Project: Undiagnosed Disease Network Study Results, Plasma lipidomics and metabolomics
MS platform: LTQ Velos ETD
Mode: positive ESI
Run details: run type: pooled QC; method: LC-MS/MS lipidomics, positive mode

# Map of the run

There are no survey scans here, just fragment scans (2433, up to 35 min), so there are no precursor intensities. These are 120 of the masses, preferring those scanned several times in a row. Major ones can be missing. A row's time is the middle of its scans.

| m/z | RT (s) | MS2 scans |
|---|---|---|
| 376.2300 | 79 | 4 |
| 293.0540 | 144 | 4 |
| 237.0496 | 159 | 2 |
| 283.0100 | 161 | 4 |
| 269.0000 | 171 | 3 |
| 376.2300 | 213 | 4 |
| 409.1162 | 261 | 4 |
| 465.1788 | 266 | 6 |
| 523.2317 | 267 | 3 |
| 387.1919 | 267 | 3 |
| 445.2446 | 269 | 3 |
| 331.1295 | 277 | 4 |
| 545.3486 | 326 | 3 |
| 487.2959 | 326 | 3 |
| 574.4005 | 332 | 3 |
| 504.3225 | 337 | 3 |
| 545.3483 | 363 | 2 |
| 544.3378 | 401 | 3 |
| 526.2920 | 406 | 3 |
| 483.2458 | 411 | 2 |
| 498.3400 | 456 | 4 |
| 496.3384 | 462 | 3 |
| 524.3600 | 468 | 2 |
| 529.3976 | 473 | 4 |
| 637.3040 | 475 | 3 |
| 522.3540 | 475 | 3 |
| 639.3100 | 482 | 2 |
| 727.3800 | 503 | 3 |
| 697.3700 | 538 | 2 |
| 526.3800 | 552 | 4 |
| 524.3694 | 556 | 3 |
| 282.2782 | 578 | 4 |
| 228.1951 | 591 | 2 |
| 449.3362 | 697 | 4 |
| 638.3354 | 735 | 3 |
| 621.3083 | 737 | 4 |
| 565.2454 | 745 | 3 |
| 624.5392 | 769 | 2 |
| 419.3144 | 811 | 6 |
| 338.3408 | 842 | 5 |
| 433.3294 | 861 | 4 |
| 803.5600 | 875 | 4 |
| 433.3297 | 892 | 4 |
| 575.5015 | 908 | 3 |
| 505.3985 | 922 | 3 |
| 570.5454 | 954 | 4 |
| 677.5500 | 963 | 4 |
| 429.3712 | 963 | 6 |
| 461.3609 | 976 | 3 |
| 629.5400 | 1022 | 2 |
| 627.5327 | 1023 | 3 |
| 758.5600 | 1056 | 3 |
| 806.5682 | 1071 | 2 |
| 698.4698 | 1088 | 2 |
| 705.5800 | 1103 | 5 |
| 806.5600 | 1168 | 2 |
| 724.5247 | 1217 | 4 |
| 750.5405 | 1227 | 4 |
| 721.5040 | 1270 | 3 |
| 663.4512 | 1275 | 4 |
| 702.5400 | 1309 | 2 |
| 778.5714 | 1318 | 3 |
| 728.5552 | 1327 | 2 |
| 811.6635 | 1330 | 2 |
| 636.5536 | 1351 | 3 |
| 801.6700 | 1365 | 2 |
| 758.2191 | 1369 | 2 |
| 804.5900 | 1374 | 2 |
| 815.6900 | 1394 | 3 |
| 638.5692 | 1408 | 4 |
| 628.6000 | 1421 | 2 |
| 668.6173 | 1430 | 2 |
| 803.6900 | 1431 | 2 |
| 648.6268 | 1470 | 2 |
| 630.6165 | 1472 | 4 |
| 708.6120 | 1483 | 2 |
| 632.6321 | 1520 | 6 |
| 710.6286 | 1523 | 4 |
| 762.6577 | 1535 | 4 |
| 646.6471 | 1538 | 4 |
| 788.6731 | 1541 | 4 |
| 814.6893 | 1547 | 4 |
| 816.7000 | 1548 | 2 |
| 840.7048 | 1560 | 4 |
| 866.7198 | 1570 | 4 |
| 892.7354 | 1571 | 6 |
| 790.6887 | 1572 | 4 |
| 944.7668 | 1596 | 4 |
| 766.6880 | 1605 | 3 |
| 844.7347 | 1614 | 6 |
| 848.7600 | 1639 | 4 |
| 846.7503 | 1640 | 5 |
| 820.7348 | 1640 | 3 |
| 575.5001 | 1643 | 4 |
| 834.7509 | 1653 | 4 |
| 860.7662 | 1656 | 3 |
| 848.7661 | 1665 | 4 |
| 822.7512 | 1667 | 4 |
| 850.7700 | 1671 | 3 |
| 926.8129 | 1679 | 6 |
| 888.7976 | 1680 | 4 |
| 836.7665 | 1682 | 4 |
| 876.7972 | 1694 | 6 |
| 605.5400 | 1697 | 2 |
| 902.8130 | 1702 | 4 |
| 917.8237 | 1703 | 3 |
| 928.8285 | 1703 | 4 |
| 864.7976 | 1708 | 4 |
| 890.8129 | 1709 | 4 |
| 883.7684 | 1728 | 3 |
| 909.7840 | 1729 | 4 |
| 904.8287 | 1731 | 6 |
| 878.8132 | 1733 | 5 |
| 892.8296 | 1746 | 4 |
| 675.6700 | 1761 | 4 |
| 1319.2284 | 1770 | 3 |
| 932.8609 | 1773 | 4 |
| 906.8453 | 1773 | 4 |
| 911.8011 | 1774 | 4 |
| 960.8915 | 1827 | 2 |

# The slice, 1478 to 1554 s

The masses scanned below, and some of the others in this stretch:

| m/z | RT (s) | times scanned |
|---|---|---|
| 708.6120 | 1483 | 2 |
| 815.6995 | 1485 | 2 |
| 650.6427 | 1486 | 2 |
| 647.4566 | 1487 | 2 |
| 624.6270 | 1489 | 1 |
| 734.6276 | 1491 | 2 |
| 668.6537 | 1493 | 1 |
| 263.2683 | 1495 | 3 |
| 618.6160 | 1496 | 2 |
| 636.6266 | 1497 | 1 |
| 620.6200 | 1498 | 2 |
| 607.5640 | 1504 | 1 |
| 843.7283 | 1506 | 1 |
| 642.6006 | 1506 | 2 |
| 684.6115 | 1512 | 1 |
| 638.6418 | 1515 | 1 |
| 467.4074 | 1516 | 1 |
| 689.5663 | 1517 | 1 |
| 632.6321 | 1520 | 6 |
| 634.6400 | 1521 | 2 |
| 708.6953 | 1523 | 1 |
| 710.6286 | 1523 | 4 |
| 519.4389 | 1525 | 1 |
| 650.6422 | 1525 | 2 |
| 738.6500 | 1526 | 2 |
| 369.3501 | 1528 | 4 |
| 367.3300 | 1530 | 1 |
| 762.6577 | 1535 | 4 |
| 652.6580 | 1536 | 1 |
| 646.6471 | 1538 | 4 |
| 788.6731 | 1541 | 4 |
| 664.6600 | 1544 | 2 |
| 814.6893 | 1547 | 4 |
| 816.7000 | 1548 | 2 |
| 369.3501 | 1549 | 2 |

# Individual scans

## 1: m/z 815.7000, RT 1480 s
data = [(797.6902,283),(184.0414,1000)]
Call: Ion formula probably C47H96N2O6P+. This scan alone may not settle the call.

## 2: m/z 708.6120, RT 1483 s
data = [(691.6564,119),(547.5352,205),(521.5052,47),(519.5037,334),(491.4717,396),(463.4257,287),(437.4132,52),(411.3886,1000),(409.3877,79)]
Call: Ion formula C43H82NO6+; adduct and structure open. This scan alone may not settle the call.

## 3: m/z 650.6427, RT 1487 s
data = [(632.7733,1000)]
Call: Ion formula C42H84NO3+; adduct and structure open. This scan alone may not settle the call. Much of the strong signal is not assigned to this ion.

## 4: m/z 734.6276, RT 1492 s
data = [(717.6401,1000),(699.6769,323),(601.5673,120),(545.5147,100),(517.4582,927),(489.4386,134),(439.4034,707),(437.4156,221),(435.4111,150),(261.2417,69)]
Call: Ion formula probably C45H84NO6+. This scan alone may not settle the call.

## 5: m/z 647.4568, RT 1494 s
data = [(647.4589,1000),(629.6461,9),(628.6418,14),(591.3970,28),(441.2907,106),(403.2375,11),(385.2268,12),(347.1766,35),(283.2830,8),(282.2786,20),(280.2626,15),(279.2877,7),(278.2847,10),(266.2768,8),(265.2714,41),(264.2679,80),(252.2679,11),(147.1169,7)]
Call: Ion C42H64O3P+, likely [M+H]+ of C42H63O3P; structure open. Likely class: Benzene and substituted derivatives.
Peaks: m/z 147.1169 C11H15+ | m/z 347.1766 C20H28O3P+ | m/z 403.2375 C24H36O3P+ | m/z 591.3970 C38H56O3P+ (loss of C4H8) | m/z 647.4589 C42H64O3P+ (precursor)

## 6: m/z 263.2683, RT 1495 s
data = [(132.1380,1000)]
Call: Ion formula probably C14H35N2O2+.
Peaks: m/z 132.1380 C7H18NO+ (loss of C7H17NO)

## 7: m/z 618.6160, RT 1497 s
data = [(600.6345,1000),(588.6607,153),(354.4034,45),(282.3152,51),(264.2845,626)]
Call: Ion formula probably C41H80NO2+. This scan alone may not settle the call. Much of the strong signal is not assigned to this ion.

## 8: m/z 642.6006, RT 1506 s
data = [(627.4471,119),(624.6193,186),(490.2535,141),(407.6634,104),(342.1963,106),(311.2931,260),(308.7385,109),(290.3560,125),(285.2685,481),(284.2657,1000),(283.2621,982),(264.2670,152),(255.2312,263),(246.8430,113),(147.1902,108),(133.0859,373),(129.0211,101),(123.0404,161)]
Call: Ion formula C39H80NO5+; adduct and structure open.

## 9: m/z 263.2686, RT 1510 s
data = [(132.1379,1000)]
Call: Ion formula probably C14H35N2O2+.
Peaks: m/z 132.1379 C7H18NO+ (loss of C7H17NO)

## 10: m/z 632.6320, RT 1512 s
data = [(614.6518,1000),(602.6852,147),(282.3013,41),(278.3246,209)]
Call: Reads as inorganic or metal-containing ion.

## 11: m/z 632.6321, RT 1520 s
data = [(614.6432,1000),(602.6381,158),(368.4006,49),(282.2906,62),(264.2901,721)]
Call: Ion formula probably C42H82NO2+. This scan alone may not settle the call. Much of the strong signal is not assigned to this ion.

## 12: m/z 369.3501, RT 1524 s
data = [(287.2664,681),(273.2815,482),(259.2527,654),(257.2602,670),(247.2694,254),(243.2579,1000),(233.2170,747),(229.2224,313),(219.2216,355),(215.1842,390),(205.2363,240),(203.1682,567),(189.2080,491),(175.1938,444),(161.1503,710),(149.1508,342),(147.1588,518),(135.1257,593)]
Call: Ion formula C27H45+; adduct and structure open. This scan alone may not settle the call. Much of the strong signal is not assigned to this ion.

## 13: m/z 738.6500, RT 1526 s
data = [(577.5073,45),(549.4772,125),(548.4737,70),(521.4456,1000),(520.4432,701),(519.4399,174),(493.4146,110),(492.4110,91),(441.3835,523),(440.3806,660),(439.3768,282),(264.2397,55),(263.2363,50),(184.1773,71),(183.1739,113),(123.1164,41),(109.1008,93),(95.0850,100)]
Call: Low-mass fragments fit 109.1008 C8H13+, 95.0850 C7H11+.

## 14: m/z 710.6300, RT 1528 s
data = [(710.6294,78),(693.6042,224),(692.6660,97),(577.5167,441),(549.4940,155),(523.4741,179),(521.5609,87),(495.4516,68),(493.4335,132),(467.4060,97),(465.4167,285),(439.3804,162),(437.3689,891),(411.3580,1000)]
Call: Ion formula probably C43H84NO6+. This scan alone may not settle the call.

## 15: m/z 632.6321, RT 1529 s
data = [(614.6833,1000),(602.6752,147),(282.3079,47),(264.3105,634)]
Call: Reads as inorganic or metal-containing ion.

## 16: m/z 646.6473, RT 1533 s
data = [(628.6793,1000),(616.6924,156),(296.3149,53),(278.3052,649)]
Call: Ion formula C43H84NO2+; adduct and structure open. This scan alone may not settle the call. Much of the strong signal is not assigned to this ion.

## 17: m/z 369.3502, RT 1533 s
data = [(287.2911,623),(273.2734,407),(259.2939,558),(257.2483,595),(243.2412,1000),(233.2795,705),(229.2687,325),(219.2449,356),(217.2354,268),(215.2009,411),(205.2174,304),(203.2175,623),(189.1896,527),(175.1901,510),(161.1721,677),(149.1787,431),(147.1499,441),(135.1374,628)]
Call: Ion formula C27H45+; adduct and structure open. This scan alone may not settle the call. Much of the strong signal is not assigned to this ion.

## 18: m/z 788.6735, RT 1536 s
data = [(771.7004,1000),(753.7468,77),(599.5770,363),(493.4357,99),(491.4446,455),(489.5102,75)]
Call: Ion formula probably C49H90NO6+. Much of the strong signal is not assigned to this ion.

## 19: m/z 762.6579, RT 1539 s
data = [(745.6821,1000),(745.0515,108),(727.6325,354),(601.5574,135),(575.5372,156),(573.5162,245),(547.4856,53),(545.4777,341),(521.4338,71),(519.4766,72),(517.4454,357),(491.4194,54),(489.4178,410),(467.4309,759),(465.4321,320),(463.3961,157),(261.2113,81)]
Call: Ion formula C47H88NO6+; adduct and structure open. This scan alone may not settle the call.
Peaks: m/z 463.3961 C26H55O6+ | m/z 489.4178 C31H55NO3+• | m/z 517.4454 C30H61O6+ | m/z 519.4766 C34H63O3+ | m/z 545.4777 C32H65O6+ | m/z 575.5372 C38H71O3+ (loss of C9H17NO3)

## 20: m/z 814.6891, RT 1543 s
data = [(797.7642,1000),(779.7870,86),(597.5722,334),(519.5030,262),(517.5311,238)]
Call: Ion formula C51H92NO6+; adduct and structure open. This scan alone may not settle the call. Much of the strong signal is not assigned to this ion.

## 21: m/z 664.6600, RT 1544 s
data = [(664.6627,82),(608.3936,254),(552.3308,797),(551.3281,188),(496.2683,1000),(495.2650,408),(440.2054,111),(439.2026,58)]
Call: Ion formula probably C43H86NO3+. Much of the strong signal is not assigned to this ion.

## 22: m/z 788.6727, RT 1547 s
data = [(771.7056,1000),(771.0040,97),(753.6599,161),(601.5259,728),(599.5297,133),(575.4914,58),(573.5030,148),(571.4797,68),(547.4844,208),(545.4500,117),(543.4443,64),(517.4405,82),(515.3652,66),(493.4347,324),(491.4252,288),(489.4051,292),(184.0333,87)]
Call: Ion formula probably C49H90NO6+.

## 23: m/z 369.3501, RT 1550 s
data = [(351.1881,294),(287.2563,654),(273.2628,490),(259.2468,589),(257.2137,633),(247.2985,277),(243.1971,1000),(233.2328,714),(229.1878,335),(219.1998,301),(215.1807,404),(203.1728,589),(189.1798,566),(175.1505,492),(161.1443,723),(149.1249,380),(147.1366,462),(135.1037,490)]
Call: Ion formula probably C27H45+. This scan alone may not settle the call. Much of the strong signal is not assigned to this ion.

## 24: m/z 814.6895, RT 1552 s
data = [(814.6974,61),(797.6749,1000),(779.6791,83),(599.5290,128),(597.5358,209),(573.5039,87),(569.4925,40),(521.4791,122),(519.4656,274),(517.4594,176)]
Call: Ion formula probably C51H92NO6+. This scan alone may not settle the call.

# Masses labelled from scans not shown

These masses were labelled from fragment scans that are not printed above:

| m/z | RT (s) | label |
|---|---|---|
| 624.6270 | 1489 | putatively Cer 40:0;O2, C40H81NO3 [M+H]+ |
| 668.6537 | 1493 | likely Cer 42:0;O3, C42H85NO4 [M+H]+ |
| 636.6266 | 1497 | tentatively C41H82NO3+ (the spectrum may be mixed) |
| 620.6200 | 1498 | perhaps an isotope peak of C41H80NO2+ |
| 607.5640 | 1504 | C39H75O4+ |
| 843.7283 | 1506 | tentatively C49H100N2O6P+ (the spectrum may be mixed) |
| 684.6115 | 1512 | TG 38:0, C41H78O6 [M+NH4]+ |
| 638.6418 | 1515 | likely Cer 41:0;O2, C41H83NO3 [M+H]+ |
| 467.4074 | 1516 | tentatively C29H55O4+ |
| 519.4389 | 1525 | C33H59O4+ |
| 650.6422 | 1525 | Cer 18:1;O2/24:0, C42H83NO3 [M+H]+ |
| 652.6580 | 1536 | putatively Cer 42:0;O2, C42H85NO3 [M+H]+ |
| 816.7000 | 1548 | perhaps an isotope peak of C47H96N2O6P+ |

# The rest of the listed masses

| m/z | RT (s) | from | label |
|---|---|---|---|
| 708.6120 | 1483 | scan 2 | probably C43H82NO6+ |
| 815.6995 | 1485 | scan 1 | tentatively C47H96N2O6P+ |
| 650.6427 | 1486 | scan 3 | probably C42H84NO3+ (the spectrum may be mixed) |
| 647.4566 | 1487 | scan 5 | probably C42H63O3P [M+H]+ |
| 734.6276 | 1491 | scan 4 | tentatively C45H84NO6+ |
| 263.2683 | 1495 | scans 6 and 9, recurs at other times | tentatively C14H35N2O2+ (perhaps background, or a peak's tail) |
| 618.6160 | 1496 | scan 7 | tentatively C41H80NO2+ (the spectrum may be mixed) |
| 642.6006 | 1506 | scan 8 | probably C39H80NO5+ |
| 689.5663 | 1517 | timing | probably [M+Na]+ of the molecule that gives 684.6115 (TG 38:0) |
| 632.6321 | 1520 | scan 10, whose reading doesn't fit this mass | unknown |
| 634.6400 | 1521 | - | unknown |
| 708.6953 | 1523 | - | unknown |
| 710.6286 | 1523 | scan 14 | tentatively C43H84NO6+ |
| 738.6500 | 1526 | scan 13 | unknown |
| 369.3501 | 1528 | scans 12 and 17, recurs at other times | probably C27H45+ (the spectrum may be mixed) (perhaps background, or a peak's tail) |
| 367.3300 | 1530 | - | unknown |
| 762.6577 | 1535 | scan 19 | probably C47H88NO6+ |
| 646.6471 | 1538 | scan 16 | probably C43H84NO2+ (the spectrum may be mixed) |
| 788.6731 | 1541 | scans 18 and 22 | tentatively C49H90NO6+ (the spectrum may be mixed) |
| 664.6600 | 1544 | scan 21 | tentatively C43H86NO3+ (the spectrum may be mixed) |
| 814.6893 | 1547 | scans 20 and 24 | probably C51H92NO6+ (the spectrum may be mixed) |
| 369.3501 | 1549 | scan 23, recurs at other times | tentatively C27H45+ (the spectrum may be mixed) (perhaps background, or a peak's tail) |

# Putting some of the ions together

- At 1512 s, 2 masses probably come from one molecule, TG 38:0 (C41H78O6): 684.6115 [M+NH4]+ and 689.5663 [M+Na]+.